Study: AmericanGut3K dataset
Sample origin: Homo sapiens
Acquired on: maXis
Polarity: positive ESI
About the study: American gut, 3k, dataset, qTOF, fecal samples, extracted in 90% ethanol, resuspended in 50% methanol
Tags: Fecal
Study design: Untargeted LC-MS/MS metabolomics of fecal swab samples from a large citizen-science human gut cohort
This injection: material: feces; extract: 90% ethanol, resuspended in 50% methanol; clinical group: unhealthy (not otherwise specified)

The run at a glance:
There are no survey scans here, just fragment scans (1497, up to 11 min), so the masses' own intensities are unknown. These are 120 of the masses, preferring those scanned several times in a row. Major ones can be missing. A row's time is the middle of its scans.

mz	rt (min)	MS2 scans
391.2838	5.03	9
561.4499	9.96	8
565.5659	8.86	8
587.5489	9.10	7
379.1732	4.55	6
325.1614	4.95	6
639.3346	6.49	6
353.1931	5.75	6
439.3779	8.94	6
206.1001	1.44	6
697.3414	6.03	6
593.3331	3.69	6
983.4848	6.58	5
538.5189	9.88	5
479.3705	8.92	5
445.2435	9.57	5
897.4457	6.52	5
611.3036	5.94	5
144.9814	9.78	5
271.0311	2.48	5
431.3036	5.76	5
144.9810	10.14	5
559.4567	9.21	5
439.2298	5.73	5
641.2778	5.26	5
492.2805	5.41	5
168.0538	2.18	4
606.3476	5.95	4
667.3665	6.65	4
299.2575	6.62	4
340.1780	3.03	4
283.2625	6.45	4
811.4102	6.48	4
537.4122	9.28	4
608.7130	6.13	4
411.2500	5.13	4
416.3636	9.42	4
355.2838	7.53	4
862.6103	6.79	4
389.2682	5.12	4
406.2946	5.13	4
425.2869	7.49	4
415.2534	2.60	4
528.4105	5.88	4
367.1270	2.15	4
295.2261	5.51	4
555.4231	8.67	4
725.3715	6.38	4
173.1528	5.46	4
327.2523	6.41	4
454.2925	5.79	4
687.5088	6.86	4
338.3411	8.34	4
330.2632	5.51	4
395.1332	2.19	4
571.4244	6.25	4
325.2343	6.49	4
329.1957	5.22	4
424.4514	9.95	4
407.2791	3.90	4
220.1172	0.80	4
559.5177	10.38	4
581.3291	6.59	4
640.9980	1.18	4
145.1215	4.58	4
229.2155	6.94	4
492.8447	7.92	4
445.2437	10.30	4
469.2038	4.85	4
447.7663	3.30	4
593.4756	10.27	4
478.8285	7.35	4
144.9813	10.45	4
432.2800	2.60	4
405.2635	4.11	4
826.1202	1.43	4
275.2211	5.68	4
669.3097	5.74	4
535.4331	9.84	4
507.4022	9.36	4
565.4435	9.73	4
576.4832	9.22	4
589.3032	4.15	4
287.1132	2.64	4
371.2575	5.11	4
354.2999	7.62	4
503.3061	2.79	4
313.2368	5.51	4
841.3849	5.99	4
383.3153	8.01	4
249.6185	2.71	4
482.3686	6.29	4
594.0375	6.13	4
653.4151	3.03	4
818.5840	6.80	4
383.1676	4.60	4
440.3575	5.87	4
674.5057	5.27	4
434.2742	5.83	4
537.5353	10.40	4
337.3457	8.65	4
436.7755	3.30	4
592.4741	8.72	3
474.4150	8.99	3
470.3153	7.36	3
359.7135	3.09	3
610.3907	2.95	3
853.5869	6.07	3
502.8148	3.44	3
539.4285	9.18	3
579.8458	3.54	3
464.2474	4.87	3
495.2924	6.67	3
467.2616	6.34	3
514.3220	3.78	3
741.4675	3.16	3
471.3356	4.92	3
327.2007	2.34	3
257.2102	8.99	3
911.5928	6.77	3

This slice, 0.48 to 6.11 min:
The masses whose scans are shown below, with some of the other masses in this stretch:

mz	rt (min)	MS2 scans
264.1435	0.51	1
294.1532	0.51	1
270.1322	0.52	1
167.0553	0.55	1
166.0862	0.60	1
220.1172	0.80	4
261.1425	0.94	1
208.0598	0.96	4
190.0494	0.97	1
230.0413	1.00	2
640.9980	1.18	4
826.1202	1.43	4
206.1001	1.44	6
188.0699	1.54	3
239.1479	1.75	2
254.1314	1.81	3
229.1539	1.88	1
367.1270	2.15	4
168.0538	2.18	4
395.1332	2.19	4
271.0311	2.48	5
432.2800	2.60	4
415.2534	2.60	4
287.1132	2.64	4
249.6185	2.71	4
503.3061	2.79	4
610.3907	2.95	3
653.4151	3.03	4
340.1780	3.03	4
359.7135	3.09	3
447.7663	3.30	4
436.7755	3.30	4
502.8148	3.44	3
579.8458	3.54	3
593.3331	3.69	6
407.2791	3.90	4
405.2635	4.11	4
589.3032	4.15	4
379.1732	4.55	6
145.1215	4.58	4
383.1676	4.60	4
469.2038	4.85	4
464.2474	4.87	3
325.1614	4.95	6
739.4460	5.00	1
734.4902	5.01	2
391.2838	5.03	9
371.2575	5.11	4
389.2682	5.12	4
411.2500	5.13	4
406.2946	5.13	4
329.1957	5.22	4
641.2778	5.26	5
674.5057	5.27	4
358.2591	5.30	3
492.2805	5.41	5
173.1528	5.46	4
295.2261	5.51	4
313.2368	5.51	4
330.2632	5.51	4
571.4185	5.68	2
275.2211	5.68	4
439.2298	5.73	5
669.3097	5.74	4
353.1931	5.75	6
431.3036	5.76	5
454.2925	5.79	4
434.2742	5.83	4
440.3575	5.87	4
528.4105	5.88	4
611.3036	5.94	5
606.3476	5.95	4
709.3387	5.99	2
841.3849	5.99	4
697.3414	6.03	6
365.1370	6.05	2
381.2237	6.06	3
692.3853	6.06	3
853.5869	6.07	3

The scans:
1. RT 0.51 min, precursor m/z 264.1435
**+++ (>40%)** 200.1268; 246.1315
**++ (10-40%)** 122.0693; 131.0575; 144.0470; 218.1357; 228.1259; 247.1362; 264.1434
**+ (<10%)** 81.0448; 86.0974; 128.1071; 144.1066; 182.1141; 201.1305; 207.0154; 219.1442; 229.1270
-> Ion C11H22NO6+, likely [M+H]+ of C11H21NO6; structure open. (p = 0.92). Likely class: Carboxylic acids and derivatives. This scan alone may not settle the call.
Structure candidates for C11H21NO6 [M+H]+, most likely first: 0.17 CC(C)CC(NCC(=O)C(O)C(O)CO)C(=O)O; 0.05 CC(C)CC(NCC1(O)OCC(O)C1O)C(=O)O (in silico); 0.78 none of these
Peak formulas, by exact mass: 264.1434 = precursor; 246.1315 = C11H20NO5+ (H2O lost); 200.1268 = C10H18NO3+ (CH2O2 + H2O lost); 128.1071 = C7H14NO+

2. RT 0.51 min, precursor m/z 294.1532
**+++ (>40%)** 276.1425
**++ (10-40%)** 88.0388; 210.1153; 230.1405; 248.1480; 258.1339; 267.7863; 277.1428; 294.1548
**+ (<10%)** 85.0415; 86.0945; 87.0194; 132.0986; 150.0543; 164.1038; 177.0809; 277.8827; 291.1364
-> Best ion formula, uncertain: C12H24NO7+. (p = 0.55).
Peak formulas, by exact mass: 294.1548 = precursor; 276.1425 = C12H22NO6+ (H2O lost); 258.1339 = C12H20NO5+ (2 H2O lost); 248.1480 = C11H22NO5+ (CH2O2 lost); 150.0543 = C8H8NO2+; 88.0388 = C3H6NO2+

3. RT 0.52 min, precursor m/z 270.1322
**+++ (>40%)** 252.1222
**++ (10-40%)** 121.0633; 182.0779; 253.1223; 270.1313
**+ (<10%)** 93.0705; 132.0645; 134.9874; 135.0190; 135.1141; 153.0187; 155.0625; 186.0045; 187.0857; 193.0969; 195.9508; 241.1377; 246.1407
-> Ion C13H20NO5+, likely [M+H]+ of C13H19NO5; structure open. This scan alone may not settle the call. (p = 0.84).
Peak formulas, by exact mass: 270.1313 = precursor; 252.1222 = C13H18NO4+ (H2O lost); 153.0187 = C7H5O4+; 132.0645 = C5H10NO3+; 93.0705 = C7H9+

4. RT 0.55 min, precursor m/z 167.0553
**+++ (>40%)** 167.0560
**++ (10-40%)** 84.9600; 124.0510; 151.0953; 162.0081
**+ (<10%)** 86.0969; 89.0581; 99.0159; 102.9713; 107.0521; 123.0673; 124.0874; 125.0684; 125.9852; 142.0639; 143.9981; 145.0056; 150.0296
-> Best ion formula, uncertain: C6H7N4O2+. This scan alone may not settle the call.

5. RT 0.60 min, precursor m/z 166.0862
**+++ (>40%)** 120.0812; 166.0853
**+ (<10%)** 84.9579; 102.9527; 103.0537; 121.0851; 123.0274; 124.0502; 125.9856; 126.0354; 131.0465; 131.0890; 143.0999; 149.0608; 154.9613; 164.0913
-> Ion C9H12NO2+, likely [M+H]+ of C9H11NO2; structure open. (p = 0.89).
Structure candidates, most likely first: 0.17 Phenylalanine, NC(Cc1ccccc1)C(=O)O as [M+H]+; 0.12 Cinnamic acid, O=C(O)C=Cc1ccccc1 as [M+NH4]+; 0.71 none of these
Peak formulas, by exact mass: 166.0853 = precursor; 120.0812 = C8H10N+ (CH2O2 lost); 103.0537 = C8H7+ (CH5NO2 lost)

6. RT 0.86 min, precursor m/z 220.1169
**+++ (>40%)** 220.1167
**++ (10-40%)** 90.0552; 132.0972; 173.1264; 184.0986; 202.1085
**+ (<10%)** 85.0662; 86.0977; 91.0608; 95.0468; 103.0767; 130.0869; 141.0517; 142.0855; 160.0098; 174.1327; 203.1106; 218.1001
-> Ion formula C9H18NO5+; adduct and structure open. This scan alone may not settle the call.

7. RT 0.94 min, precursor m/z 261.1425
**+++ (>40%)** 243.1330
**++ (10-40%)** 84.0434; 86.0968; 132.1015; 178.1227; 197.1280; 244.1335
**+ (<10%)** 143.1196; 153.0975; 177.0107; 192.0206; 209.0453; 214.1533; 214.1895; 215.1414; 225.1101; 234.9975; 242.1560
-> Ion C11H21N2O5+, likely [M+H]+ of C11H20N2O5; structure open. (p = 0.88). Likely class: Carboxylic acids and derivatives. This scan alone may not settle the call.
Structure candidates for C11H20N2O5 [M+H]+, most likely first: 0.26 gamma-Glutamylleucine, CC(C)CC(NC(=O)CCC(N)C(=O)O)C(=O)O; 0.06 Glu-Leu, CC(C)CC(NC(=O)C(N)CCC(=O)O)C(=O)O; 0.03 gamma-Glu-Ile, CCC(C)C(NC(=O)CCC(N)C(=O)O)C(=O)O; 0.65 none of these
Peak formulas, by exact mass: 243.1330 = C11H19N2O4+ (H2O lost); 197.1280 = C10H17N2O2+ (CH2O2 + H2O lost); 132.1015 = C6H14NO2+; 86.0968 = C5H12N+; 84.0434 = C4H6NO+

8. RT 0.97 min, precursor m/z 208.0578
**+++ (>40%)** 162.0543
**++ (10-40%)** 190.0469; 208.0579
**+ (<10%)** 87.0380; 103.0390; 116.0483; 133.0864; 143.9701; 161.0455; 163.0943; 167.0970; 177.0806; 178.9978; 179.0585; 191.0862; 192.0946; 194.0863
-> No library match. No confident formula. Precursor loses H2O to 190.0469.

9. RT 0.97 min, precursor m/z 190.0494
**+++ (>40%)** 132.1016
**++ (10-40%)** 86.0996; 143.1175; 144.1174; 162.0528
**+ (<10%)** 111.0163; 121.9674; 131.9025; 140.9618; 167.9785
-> Best ion formula, uncertain: C10H8NO3+. This scan alone may not settle the call. Much of the strong signal is not assigned to this ion.

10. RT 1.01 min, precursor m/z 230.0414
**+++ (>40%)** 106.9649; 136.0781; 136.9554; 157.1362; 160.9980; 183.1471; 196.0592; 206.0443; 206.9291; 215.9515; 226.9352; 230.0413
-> Best ion formula, uncertain: C10H9NNaO4+. Another ion of the same compound would help confirm this. Much of the strong signal is not assigned to this ion.

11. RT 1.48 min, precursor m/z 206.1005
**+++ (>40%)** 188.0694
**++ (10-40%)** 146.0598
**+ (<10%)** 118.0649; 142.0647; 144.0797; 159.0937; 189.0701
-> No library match. No confident formula. Fragments with one fitting formula: 144.0797 C10H10N+, 118.0649 C8H8N+.

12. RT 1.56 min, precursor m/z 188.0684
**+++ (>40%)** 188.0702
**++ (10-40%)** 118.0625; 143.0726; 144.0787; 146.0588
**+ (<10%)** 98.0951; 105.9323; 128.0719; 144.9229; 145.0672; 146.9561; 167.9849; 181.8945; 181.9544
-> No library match. No confident formula. Precursor loses C2H2O to 146.0588, CO2 to 144.0787.

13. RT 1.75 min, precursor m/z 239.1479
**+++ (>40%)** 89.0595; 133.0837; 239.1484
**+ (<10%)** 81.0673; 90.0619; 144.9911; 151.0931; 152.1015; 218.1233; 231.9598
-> Ion formula C10H23O6+; adduct and structure open. This scan alone may not settle the call.

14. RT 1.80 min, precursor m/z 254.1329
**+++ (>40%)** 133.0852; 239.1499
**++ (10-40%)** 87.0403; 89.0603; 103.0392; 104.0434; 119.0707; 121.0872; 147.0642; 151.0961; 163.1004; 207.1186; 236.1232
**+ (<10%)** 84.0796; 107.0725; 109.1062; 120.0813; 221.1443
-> Reads as magnesium adduct ion (MgC8H21N3O3Na+). (p = 0.52)

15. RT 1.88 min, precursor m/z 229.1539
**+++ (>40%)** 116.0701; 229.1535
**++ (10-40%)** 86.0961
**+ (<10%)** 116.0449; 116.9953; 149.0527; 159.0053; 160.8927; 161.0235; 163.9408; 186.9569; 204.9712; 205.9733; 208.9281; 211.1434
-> Best ion formula, uncertain: C11H21N2O3+. (p = 0.79).
Structure candidates for C11H20N2O3 [M+H]+, most likely first: 0.10 Leucylproline, CC(C)CC(N)C(=O)N1CCCC1C(=O)O; 0.05 H-Ile-Pro-OH, CCC(C)C(N)C(=O)N1CCCC1C(=O)O; 0.85 none of these
Peak formulas, by exact mass: 229.1535 = precursor; 211.1434 = C11H19N2O2+ (H2O lost); 116.0701 = C5H10NO2+; 86.0961 = C5H12N+

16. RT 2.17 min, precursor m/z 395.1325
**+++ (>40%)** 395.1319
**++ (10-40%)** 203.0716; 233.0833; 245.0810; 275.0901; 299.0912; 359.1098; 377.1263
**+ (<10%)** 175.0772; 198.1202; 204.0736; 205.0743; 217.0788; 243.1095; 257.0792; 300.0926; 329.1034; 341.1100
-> Tentatively Syringin, COc1cc(C=CCO)cc(OC)c1OC1OC(CO)C(O)C(O)C1O or a related isomer (C17H24O9, [M+Na]+).

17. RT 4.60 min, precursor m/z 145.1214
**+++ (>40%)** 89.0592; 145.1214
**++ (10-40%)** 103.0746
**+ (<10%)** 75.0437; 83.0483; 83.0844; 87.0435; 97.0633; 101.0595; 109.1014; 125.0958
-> Ion C8H17O2+, likely [M+H]+ of C8H16O2; structure open. (p = 0.97). Likely class: Fatty Acyls.
Structure candidates for C8H16O2 [M+H]+, most likely first: 0.23 octanoate, CCCCCCCC(=O)O; 0.05 6-Methylheptanoic acid, CC(C)CCCCC(=O)O; 0.04 Methyl heptanoate, CCCCCCC(=O)OC; 0.68 none of these
Peak formulas, by exact mass: 145.1214 = precursor; 109.1014 = C8H13+ (2 H2O lost); 103.0746 = C5H11O2+ (C3H6 lost); 101.0595 = C5H9O2+ (C3H8 lost); 87.0435 = C4H7O2+ (C4H10 lost); 83.0844 = C6H11+ (C2H6O2 lost); 83.0483 = C5H7O+; 75.0437 = C3H7O2+ (C5H10 lost)

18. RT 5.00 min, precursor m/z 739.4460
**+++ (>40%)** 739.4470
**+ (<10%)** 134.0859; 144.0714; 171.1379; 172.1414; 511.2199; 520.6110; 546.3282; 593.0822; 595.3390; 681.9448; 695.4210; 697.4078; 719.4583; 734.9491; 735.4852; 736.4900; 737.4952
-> Ion formula C34H68NaO15+; adduct and structure open. Another ion of the same compound would help confirm this.

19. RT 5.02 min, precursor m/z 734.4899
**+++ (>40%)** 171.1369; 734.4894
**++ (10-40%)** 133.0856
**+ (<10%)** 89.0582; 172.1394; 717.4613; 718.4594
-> Likely CCCCCCCC(=O)OCCOCCOCCOCCOCCOCCOCCOCCOCCOCCOCCOCCOCCO (C34H68O15, [M+NH4]+). (p = 0.74).
Structure candidates for C34H68O15 [M+NH4]+, most likely first: 0.74 CCCCCCCC(=O)OCCOCCOCCOCCOCCOCCOCCOCCOCCOCCOCCOCCOCCO; 0.04 CCCCC(CC)C(=O)OCCOCCOCCOCCOCCOCCOCCOCCOCCOCCOCCOCCOCCO; 0.22 none of these
Peak formulas, by exact mass: 734.4894 = precursor; 718.4594 = C33H68NO15+ (CH4 lost); 717.4613 = C34H69O15+ (NH3 lost); 171.1369 = C10H19O2+ (*CCOC(=O)CCCCCCC); 133.0856 = C6H13O3+ (*CCOCCOCCO)

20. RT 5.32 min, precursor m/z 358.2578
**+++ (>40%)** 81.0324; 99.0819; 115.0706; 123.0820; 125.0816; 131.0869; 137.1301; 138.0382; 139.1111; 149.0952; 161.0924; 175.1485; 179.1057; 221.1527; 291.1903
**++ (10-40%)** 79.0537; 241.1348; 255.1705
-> Best ion formula, uncertain: C19H36NO5+.

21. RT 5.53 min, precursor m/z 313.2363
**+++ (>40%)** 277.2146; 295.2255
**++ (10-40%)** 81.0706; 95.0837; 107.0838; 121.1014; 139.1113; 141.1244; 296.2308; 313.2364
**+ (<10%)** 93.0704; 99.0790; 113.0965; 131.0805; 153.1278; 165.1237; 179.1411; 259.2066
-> Ion formula C18H33O4+; adduct and structure open. (p = 1.00).
Peak formulas, by exact mass: 313.2364 = precursor; 295.2255 = C18H31O3+ (H2O lost); 277.2146 = C18H29O2+ (2 H2O lost); 259.2066 = C18H27O+ (3 H2O lost); 153.1278 = C10H17O+; 139.1113 = C9H15O+; 121.1014 = C9H13+; 113.0965 = C7H13O+; 93.0704 = C7H9+; 81.0706 = C6H9+

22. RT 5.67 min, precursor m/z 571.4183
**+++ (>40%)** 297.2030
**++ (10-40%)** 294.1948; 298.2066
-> Ion formula C30H60NaO8+; adduct and structure open. (p = 0.98).
Peak formulas, by exact mass: 297.2030 = C15H30NaO4+

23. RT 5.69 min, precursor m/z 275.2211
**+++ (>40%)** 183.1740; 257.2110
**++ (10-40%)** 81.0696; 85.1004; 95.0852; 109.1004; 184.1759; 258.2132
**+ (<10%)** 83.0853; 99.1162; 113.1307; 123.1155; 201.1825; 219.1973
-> Lipid MG 12:0 (C15H30O4, [M+H]+); chains and positions are not fixed. (p = 0.91).
Peak formulas, by exact mass: 257.2110 = C15H29O3+ (H2O lost); 183.1740 = C12H23O+ (C3H8O3 lost); 109.1004 = C8H13+; 99.1162 = C7H15+; 95.0852 = C7H11+; 85.1004 = C6H13+; 83.0853 = C6H11+; 81.0696 = C6H9+

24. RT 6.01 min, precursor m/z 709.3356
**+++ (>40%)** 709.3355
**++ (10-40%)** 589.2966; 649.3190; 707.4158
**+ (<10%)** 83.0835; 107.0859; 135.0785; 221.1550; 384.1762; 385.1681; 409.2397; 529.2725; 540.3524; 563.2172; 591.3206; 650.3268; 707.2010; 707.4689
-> Best ion formula, uncertain: C34H54NaO14+. This scan alone may not settle the call.

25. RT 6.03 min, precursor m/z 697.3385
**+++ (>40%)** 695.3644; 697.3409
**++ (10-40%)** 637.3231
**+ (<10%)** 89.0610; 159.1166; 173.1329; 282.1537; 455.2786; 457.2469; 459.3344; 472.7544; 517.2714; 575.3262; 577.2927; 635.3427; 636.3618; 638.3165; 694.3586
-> Best ion formula, uncertain: C33H54NaO14+. This scan alone may not settle the call.

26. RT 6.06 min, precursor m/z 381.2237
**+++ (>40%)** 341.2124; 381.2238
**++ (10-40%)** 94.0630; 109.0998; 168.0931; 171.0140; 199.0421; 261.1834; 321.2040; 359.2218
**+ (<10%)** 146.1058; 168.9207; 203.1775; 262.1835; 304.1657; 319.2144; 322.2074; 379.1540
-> Best ion formula, uncertain: C19H34NaO6+. This scan alone may not settle the call.

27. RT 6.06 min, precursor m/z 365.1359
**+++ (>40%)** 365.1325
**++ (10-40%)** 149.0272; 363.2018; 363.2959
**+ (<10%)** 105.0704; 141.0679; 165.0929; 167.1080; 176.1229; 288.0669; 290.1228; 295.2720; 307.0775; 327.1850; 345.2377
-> Ion formula C20H22NaO5+; adduct and structure open. Another ion of the same compound would help confirm this.

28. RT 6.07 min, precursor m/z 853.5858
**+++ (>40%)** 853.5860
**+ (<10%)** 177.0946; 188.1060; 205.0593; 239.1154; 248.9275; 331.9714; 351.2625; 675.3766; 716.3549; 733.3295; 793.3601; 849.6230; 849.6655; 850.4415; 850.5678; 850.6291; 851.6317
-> Best ion formula, uncertain: C42H86NaO15+. Another ion of the same compound would help confirm this.

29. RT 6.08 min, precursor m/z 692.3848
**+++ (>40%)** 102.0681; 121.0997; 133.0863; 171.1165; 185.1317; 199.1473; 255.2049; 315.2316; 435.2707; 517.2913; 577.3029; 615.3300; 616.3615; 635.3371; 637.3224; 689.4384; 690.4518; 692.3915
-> Best ion formula, uncertain: C33H58NO14+. This scan alone may not settle the call.

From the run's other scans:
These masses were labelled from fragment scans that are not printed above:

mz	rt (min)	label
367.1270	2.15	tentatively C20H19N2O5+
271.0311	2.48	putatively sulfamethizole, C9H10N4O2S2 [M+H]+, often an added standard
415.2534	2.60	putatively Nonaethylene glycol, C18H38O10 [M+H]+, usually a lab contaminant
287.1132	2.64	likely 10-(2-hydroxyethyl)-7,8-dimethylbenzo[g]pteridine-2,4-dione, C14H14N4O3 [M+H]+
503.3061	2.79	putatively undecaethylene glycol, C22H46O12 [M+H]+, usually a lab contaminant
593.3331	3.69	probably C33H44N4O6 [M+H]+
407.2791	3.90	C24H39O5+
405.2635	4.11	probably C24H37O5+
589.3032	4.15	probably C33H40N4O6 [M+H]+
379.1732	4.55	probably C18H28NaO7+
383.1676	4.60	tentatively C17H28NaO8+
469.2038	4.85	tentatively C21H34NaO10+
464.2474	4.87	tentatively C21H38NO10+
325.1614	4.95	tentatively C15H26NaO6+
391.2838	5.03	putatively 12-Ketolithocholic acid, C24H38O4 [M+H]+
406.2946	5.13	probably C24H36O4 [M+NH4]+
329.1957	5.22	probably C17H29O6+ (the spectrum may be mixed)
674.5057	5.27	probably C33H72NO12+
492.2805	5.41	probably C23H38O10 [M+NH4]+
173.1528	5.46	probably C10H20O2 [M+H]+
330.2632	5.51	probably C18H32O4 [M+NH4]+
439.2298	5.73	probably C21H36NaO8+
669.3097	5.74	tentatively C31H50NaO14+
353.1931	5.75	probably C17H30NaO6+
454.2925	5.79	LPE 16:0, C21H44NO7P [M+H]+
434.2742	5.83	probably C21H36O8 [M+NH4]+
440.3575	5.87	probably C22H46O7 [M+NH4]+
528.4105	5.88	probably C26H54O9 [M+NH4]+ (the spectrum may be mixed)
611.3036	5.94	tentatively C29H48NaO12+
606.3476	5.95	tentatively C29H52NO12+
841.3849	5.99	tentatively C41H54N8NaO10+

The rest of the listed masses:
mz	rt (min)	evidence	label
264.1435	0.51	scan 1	probably C11H21NO6 [M+H]+
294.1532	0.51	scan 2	tentatively C12H24NO7+
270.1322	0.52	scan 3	probably C13H19NO5 [M+H]+
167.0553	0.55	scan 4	tentatively C6H7N4O2+
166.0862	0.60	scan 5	probably C9H11NO2 [M+H]+
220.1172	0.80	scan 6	probably C9H18NO5+
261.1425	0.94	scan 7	probably C11H20N2O5 [M+H]+
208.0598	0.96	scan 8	not assigned
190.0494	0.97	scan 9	tentatively C10H8NO3+ (the spectrum may be mixed)
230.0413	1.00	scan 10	tentatively C10H9NNaO4+ (the spectrum may be mixed)
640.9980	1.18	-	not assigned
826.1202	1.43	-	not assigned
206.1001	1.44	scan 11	not assigned
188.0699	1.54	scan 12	not assigned
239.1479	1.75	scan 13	probably C10H23O6+
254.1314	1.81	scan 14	probably a magnesium adduct ion
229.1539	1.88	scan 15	tentatively C11H21N2O3+
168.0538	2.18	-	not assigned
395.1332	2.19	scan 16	tentatively Syringin or an isomer, C17H24O9 [M+Na]+
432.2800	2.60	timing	probably [M+NH4]+ of the molecule that gives 415.2534 (putatively Nonaethylene glycol), usually a lab contaminant
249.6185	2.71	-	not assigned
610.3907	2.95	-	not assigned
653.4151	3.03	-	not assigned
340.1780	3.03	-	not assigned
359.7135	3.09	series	probably a PEG-type polymer or detergent, in a series 44.026 Da apart in neutral mass
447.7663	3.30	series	probably a PEG-type polymer or detergent, in a series 44.026 Da apart in neutral mass
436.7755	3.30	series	probably a PEG-type polymer or detergent, in a series 44.026 Da apart in neutral mass
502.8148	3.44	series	probably a PEG-type polymer or detergent, in a series 44.026 Da apart in neutral mass
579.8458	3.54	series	probably a PEG-type polymer or detergent, in a series 44.026 Da apart in neutral mass
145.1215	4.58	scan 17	probably C8H16O2 [M+H]+
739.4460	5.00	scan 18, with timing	probably [M+Na]+ of the molecule that gives 734.4902 (C34H68O15), usually a lab contaminant
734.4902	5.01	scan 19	likely CCCCCCCC(=O)OCCOCCOCCOCCOCCOCCOCCOCCOCCOCCOCCOCCOCCO, C34H68O15 [M+NH4]+, usually a lab contaminant
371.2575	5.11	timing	probably [M+H-H2O]+ of the molecule that gives 406.2946 (C24H36O4)
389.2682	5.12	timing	probably [M+H]+ of the molecule that gives 406.2946 (C24H36O4)
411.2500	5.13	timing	probably [M+Na]+ of the molecule that gives 406.2946 (C24H36O4)
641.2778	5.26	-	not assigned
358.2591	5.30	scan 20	tentatively C19H36NO5+
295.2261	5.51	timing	probably [M+H-H2O]+ of the molecule that gives 330.2632 (C18H32O4)
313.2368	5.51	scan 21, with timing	probably [M+H]+ of the molecule that gives 330.2632 (C18H32O4)
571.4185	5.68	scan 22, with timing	probably [2M+Na]+ of the molecule that gives 275.2211 (MG 12:0)
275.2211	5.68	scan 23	MG 12:0, C15H30O4 [M+H]+
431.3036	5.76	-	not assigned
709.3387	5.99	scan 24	tentatively C34H54NaO14+
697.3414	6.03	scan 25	tentatively C33H54NaO14+
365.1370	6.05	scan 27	probably C20H22NaO5+
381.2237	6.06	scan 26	tentatively C19H34NaO6+
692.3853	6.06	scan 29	tentatively C33H58NO14+
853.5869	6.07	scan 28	tentatively C42H86NaO15+

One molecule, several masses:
- At 2.60 min, 2 masses probably come from one molecule, putatively Nonaethylene glycol (C18H38O10), usually a lab contaminant: 415.2534 [M+H]+ and 432.2800 [M+NH4]+.
- At 5.01 min, 2 masses probably come from one molecule, likely CCCCCCCC(=O)OCCOCCOCCOCCOCCOCCOCCOCCOCCOCCOCCOCCOCCO (C34H68O15), usually a lab contaminant: 734.4902 [M+NH4]+ and 739.4460 [M+Na]+.
- At 5.13 min, 4 masses probably come from one molecule, C24H36O4: 406.2946 [M+NH4]+, 389.2682 [M+H]+, 411.2500 [M+Na]+ and 371.2575 [M+H-H2O]+.
- At 5.51 min, 3 masses probably come from one molecule, C18H32O4: 330.2632 [M+NH4]+, 313.2368 [M+H]+ and 295.2261 [M+H-H2O]+.
- At 5.68 min, 2 masses probably come from one molecule, MG 12:0 (C15H30O4): 275.2211 [M+H]+ and 571.4185 [2M+Na]+.